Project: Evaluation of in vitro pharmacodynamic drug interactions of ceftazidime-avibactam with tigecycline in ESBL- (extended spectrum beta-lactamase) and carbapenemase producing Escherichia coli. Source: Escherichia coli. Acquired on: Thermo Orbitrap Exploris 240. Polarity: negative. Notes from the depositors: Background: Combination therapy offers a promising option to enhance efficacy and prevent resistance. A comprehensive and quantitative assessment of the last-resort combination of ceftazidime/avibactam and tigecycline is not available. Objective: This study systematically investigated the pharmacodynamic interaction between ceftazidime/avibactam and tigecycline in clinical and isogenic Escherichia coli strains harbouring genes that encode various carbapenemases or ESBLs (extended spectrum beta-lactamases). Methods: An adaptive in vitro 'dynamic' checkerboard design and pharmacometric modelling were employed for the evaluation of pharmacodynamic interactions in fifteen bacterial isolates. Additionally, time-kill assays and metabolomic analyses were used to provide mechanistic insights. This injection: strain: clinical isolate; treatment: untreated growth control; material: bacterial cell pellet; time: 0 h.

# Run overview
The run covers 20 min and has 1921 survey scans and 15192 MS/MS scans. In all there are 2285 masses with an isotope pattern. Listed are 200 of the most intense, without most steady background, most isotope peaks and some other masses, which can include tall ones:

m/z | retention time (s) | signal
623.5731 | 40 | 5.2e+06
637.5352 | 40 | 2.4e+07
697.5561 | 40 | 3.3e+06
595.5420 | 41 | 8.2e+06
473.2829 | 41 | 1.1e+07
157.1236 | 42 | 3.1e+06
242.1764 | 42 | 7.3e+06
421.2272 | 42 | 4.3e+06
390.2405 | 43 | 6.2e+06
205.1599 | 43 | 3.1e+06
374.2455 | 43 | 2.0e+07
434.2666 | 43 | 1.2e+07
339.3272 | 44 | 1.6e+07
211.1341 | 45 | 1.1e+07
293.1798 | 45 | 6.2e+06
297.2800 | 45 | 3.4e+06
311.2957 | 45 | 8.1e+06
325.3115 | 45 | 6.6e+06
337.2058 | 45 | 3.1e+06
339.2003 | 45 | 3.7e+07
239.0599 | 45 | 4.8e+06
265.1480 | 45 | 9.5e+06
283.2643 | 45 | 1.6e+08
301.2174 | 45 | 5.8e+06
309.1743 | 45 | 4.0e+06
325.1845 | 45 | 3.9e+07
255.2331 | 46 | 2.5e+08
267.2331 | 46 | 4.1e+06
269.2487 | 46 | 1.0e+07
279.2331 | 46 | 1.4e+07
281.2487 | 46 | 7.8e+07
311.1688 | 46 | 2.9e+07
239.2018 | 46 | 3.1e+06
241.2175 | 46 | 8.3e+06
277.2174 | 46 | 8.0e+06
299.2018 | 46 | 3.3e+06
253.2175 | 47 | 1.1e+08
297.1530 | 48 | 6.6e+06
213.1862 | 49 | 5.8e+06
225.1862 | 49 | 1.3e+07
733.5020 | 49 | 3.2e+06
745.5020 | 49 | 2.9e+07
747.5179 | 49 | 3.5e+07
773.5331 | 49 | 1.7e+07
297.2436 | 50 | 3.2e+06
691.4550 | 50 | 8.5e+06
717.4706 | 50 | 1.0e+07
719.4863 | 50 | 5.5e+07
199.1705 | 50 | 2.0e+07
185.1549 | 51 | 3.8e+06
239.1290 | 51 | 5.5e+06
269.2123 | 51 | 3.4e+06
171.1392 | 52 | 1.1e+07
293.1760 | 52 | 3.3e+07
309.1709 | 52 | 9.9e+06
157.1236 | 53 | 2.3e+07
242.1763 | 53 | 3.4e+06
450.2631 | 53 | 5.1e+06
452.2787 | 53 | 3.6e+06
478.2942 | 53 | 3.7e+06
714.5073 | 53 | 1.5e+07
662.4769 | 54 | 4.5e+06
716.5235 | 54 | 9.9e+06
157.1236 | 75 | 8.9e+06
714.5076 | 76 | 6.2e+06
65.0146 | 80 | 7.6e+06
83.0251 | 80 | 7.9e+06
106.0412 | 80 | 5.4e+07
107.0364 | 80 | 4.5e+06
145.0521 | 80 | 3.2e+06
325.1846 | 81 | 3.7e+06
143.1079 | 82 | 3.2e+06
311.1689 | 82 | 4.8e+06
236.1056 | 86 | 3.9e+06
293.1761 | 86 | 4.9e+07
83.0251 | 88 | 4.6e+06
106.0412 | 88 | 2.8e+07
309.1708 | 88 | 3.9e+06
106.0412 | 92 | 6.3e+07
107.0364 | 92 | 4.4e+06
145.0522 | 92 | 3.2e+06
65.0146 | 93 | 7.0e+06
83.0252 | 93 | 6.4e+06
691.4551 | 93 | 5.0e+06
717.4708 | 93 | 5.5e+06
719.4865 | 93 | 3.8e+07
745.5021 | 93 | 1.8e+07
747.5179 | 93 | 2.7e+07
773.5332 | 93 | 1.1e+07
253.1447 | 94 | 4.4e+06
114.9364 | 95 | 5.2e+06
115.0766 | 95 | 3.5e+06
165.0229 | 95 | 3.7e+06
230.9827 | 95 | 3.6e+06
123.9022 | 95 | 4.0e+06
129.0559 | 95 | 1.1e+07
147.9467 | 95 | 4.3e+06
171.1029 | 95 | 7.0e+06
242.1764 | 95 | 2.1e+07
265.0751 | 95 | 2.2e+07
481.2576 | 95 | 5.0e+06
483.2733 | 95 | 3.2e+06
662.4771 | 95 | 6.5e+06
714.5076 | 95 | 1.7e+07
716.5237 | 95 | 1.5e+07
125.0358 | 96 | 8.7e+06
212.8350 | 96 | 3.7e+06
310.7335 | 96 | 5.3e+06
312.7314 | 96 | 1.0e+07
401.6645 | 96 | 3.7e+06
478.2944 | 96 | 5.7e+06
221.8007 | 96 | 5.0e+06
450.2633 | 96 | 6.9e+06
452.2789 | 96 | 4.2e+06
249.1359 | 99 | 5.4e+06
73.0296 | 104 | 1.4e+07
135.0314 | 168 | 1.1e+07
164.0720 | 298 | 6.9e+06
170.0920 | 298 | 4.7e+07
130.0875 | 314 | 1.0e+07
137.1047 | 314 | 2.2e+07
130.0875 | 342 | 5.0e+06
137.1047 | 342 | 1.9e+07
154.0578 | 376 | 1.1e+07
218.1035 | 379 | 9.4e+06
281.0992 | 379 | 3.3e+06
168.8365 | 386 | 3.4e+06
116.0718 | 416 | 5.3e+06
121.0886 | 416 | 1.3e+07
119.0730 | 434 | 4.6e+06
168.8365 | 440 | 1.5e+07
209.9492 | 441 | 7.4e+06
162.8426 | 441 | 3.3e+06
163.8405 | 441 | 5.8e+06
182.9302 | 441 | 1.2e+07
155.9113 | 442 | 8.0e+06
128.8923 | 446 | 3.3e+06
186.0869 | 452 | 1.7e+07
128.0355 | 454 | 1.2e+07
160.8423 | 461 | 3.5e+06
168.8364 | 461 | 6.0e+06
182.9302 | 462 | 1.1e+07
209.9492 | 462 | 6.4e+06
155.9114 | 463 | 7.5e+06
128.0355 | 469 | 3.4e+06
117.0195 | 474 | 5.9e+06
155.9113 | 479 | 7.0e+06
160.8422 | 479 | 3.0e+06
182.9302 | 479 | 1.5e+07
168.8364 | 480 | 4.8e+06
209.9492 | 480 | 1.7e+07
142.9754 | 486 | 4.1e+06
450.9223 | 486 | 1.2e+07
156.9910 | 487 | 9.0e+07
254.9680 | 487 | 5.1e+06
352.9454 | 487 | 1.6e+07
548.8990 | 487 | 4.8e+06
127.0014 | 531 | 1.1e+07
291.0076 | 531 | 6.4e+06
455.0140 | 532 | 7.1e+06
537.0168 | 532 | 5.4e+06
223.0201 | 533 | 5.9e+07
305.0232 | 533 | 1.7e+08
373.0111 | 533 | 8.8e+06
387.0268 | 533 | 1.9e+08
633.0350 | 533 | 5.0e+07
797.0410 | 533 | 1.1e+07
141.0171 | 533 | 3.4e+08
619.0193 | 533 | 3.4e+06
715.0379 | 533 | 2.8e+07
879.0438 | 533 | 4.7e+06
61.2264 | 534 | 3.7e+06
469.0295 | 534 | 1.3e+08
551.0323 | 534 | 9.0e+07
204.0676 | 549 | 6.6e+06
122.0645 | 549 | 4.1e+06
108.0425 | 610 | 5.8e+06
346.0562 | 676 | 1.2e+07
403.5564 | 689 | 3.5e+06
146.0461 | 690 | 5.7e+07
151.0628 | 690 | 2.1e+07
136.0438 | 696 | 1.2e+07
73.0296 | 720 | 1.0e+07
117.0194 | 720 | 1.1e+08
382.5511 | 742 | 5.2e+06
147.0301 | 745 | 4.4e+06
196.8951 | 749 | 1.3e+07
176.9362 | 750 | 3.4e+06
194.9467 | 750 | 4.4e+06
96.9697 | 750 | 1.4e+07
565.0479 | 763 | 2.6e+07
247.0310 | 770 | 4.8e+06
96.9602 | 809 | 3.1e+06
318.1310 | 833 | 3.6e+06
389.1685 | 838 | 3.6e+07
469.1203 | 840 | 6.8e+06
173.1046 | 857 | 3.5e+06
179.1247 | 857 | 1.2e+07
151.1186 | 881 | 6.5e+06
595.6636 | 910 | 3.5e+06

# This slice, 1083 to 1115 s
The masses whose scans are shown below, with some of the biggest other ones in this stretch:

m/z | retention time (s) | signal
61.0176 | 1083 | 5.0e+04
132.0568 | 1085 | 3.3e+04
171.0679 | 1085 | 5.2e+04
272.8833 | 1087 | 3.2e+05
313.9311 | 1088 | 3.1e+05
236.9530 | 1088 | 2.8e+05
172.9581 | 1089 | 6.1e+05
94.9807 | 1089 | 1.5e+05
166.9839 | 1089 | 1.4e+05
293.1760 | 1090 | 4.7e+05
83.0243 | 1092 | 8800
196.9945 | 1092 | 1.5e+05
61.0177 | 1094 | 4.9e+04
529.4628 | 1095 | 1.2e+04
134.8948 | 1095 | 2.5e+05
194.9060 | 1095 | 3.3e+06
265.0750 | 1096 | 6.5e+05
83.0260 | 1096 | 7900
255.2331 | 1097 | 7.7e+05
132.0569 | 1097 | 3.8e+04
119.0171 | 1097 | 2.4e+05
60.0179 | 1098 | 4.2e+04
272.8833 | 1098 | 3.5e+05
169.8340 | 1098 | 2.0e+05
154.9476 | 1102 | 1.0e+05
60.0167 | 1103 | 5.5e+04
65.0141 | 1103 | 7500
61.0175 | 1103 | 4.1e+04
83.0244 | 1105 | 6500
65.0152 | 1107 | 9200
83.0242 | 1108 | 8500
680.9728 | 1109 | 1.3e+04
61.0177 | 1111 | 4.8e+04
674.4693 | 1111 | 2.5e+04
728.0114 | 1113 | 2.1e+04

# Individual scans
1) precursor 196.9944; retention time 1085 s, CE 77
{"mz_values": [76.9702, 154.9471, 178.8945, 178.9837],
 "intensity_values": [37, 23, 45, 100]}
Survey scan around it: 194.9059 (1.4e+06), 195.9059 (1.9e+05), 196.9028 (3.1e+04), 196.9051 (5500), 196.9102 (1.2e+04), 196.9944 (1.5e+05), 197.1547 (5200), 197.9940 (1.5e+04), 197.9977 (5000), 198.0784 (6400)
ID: Likely inorganic or metal-containing ion. Confidence 0.80.

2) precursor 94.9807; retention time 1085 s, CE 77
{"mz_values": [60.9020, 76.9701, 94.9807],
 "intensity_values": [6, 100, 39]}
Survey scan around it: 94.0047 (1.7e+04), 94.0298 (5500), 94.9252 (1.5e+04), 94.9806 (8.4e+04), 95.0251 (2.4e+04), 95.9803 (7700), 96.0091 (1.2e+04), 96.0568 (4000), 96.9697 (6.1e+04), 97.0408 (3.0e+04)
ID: The ion is CH3O3S-. A better scan would help confirm this. Confidence 0.97.
Peak assignments: 76.9701 CHO2S- (loss of H2O); 94.9807 precursor
Chance of each structure for CH4O3S [M-H]-: Methanesulfonic acid, CS(=O)(=O)O 26%; C=S(=O)(O)O 4%; not listed 70%

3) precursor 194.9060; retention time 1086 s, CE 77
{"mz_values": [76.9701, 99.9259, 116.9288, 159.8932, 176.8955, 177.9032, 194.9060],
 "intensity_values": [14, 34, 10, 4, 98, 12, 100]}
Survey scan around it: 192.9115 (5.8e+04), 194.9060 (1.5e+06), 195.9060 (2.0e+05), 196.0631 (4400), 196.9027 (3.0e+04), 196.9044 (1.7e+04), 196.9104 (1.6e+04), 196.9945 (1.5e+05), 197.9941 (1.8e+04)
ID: Likely inorganic or metal-containing ion. Confidence 0.80.

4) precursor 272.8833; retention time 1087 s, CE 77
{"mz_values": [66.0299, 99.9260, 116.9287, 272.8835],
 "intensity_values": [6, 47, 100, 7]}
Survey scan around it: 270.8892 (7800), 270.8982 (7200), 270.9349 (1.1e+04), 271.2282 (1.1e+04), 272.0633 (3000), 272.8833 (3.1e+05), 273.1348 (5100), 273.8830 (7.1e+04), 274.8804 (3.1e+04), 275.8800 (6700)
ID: Likely inorganic or metal-containing ion. A better scan would help confirm this. Confidence 0.78.

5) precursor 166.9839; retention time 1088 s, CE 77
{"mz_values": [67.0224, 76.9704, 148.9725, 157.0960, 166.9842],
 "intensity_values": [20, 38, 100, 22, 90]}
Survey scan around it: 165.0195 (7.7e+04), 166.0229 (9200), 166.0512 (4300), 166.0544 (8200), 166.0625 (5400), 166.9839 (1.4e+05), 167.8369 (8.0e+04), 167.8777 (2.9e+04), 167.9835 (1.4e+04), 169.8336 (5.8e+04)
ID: Likely inorganic or metal-containing ion. Confidence 0.65.

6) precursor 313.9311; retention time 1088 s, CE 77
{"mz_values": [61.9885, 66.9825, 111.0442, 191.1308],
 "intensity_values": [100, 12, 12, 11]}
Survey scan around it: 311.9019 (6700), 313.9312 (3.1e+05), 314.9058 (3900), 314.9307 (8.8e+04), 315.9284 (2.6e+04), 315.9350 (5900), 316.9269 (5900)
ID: Likely inorganic or metal-containing ion. A better scan would help confirm this. Confidence 0.78.

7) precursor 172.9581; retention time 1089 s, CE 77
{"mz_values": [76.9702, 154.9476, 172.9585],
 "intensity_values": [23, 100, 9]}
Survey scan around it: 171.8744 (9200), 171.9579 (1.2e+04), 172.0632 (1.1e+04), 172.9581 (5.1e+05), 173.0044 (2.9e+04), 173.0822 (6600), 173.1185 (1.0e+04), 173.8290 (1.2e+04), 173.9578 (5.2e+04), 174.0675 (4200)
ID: Likely inorganic or metal-containing ion. Confidence 0.65.

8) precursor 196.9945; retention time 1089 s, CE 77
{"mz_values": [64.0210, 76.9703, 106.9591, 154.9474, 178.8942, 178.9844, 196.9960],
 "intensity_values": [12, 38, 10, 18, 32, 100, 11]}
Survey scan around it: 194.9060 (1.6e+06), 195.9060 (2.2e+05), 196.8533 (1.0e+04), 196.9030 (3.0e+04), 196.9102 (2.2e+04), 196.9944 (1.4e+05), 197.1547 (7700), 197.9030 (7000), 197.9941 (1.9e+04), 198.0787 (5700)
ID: Likely inorganic or metal-containing ion. Confidence 0.80.

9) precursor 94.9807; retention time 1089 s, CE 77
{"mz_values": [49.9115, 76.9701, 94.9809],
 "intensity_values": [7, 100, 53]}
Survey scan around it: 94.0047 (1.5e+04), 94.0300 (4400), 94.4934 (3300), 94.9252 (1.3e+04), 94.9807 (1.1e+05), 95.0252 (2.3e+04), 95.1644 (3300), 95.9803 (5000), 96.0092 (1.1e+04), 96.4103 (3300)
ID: The ion is CH3O3S-. A better scan would help confirm this. Confidence 0.98.
Peak assignments: 76.9701 CHO2S- (loss of H2O); 94.9809 precursor
Chance of each structure for CH4O3S [M-H]-: Methanesulfonic acid, CS(=O)(=O)O 26%; C=S(=O)(O)O 5%; hydroxymethanesulfinic acid, O=S(O)CO 3%; not listed 66%

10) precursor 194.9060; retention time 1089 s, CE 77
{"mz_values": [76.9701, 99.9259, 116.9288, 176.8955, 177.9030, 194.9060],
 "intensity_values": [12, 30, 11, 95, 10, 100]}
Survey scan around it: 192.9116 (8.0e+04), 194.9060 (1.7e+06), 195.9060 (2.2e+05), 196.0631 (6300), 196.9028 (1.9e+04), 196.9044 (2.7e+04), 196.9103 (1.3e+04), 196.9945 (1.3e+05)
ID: Likely inorganic or metal-containing ion. Confidence 0.80.

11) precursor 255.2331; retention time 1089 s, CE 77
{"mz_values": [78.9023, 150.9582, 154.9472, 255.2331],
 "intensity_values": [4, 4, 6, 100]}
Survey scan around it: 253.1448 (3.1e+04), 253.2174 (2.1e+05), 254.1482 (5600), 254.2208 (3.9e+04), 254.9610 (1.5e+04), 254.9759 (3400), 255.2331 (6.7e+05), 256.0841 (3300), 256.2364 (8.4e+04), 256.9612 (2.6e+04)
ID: The ion is C16H31O2-.

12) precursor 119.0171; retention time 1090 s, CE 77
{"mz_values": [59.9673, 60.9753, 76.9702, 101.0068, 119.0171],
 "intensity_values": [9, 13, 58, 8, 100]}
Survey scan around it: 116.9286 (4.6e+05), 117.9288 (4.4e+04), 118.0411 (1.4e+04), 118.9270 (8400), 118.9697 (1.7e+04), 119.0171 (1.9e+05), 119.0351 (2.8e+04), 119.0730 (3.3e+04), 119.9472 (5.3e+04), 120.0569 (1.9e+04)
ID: Tentative composition C4H7O2S-. Confidence 0.51. Likely class: Sulfonyls.
Peak assignments: 60.9753 CHOS- (loss of C3H6O); 76.9702 CHO2S- (loss of C3H6); 101.0068 C4H5OS- (loss of H2O); 119.0171 precursor

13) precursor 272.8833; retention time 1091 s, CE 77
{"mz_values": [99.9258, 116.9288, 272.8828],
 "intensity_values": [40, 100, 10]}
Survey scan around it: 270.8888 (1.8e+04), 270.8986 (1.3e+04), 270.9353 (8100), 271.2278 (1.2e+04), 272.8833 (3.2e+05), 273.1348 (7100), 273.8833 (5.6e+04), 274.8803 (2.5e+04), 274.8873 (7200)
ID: Likely inorganic or metal-containing ion. A better scan would help confirm this. Confidence 0.78.

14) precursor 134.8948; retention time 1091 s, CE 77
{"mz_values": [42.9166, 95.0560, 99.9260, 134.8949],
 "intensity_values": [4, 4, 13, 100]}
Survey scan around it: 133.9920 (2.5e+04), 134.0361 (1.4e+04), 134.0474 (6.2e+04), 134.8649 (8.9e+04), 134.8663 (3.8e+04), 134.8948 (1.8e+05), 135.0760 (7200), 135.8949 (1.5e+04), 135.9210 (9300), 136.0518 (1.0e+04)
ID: Likely inorganic or metal-containing ion. A better scan would help confirm this. Confidence 0.78.

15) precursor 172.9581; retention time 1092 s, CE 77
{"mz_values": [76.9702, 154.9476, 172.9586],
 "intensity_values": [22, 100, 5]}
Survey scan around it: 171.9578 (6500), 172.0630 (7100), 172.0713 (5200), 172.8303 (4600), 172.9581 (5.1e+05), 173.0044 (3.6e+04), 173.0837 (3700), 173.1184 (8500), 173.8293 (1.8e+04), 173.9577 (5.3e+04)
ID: Tentative composition C2H5O5S2-. A better scan would help confirm this. Confidence 0.77.
Peak assignments: 76.9702 CHO2S- (loss of CH4O3S); 154.9476 C2H3O4S2- (loss of H2O); 172.9586 precursor

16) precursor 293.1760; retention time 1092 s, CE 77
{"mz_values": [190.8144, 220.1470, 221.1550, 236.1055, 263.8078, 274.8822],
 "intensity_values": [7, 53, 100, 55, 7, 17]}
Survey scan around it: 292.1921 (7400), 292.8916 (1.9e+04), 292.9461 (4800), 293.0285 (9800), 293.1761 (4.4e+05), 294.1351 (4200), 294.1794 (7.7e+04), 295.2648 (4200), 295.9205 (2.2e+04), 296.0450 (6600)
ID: Candidate ion formulas, none certain: C17H25O4- 0.89. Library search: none.

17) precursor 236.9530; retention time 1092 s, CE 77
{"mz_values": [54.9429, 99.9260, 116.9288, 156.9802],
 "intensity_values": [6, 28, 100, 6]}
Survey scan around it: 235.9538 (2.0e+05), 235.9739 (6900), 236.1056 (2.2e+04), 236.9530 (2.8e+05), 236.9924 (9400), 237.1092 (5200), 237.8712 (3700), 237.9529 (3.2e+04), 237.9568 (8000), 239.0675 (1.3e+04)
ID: Likely inorganic or metal-containing ion. A better scan would help confirm this. Confidence 0.78.

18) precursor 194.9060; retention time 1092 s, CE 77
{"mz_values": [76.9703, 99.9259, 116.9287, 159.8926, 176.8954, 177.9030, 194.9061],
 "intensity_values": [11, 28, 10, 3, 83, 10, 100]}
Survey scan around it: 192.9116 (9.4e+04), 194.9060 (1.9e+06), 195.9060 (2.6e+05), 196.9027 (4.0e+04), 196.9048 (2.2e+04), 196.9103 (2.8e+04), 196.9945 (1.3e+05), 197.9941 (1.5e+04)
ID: Likely inorganic or metal-containing ion. Confidence 0.80.

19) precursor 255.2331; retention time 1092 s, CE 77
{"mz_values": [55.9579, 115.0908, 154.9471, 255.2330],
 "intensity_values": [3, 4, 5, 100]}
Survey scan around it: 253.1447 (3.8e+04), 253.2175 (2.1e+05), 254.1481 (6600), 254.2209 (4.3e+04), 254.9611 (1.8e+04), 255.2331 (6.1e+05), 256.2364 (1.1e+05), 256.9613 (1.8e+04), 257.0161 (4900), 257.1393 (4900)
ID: The ion is C16H31O2-.

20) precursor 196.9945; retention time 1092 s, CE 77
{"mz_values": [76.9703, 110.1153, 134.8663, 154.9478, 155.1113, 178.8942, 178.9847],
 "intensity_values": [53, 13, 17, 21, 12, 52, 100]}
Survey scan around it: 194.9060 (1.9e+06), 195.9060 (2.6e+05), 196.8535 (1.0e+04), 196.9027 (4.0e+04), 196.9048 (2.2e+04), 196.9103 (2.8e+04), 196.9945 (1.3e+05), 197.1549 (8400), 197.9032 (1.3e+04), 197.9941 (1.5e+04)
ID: Likely inorganic or metal-containing ion. Confidence 0.80.

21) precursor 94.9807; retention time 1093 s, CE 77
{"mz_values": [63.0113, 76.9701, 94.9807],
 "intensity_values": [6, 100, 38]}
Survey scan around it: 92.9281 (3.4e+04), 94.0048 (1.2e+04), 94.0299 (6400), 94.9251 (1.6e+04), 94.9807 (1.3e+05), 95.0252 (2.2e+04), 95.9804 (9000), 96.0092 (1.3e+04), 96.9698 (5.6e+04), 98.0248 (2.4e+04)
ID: The ion is CH3O3S-. A better scan would help confirm this. Confidence 0.98.
Peak assignments: 76.9701 CHO2S- (loss of H2O); 94.9807 precursor
Chance of each structure for CH4O3S [M-H]-: Methanesulfonic acid, CS(=O)(=O)O 26%; C=S(=O)(O)O 6%; hydroxymethanesulfinic acid, O=S(O)CO 3%; not listed 65%

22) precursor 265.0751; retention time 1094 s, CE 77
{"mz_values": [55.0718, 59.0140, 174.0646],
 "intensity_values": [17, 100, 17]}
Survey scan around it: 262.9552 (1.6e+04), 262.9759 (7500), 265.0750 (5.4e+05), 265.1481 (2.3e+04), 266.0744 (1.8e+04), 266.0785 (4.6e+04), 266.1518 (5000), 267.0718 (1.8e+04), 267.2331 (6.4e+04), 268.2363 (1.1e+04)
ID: The ion is C10H17O6S-. A better scan would help confirm this. Confidence 0.90.
Peak assignments: 59.0140 C2H3O2-

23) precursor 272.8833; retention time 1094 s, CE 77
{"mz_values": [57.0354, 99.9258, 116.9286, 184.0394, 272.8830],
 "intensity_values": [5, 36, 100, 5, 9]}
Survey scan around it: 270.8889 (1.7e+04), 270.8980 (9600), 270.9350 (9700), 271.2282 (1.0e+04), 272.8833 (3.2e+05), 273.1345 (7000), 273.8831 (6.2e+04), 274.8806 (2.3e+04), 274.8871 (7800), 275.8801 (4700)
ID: Likely inorganic or metal-containing ion. Confidence 0.65.

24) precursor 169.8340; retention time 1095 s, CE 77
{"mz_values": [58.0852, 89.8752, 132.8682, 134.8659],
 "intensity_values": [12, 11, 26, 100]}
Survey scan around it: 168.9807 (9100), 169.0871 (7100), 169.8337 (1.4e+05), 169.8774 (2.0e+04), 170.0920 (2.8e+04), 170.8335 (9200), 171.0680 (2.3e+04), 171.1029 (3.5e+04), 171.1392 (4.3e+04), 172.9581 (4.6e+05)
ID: Likely inorganic or metal-containing ion. Confidence 0.65.

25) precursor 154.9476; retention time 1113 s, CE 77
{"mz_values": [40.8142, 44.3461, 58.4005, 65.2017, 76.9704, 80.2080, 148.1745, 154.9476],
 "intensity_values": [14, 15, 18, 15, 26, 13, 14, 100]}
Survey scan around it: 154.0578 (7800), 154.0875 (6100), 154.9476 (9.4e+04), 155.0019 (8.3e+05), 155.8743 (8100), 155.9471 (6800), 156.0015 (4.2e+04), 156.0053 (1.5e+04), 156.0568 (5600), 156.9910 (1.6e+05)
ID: Tentative composition C2H3O4S2-. A better scan would help confirm this. The spectrum may be mixed.

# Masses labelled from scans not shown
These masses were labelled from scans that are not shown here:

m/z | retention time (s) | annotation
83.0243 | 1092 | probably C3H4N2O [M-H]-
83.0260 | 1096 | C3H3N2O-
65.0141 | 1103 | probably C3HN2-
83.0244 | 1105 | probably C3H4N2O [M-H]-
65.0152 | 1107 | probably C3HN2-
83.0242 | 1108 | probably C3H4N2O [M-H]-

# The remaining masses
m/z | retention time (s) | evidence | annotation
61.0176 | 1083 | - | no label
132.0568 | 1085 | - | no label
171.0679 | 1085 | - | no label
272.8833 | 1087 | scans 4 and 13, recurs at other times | probably an inorganic or metal-containing ion (perhaps background, or a peak's tail)
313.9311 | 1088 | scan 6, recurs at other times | probably an inorganic or metal-containing ion (perhaps background, or a peak's tail)
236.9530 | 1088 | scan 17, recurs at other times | probably an inorganic or metal-containing ion (perhaps background, or a peak's tail)
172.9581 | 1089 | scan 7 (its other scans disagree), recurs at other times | probably an inorganic or metal-containing ion (perhaps background, or a peak's tail)
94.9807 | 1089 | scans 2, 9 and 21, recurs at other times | probably CH3O3S- (perhaps background, or a peak's tail)
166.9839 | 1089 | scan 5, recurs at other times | probably an inorganic or metal-containing ion (perhaps background, or a peak's tail)
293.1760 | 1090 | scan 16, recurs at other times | no label (perhaps background, or a peak's tail)
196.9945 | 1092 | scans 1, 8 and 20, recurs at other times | probably an inorganic or metal-containing ion (perhaps background, or a peak's tail)
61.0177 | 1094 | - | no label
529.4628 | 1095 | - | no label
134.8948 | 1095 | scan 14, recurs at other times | probably an inorganic or metal-containing ion (perhaps background, or a peak's tail)
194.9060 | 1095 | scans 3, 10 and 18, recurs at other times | probably an inorganic or metal-containing ion (perhaps background, or a peak's tail)
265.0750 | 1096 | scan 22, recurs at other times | probably C10H17O6S- (perhaps background, or a peak's tail)
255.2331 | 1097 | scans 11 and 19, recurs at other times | probably C16H31O2- (perhaps background, or a peak's tail)
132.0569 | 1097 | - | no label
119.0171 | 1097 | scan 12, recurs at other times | tentatively C4H7O2S- (perhaps background, or a peak's tail)
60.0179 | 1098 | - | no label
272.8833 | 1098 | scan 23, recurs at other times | probably an inorganic or metal-containing ion (perhaps background, or a peak's tail)
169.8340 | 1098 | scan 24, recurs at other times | probably an inorganic or metal-containing ion (perhaps background, or a peak's tail)
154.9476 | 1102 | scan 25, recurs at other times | tentatively C2H3O4S2- (the spectrum may be mixed) (perhaps background, or a peak's tail)
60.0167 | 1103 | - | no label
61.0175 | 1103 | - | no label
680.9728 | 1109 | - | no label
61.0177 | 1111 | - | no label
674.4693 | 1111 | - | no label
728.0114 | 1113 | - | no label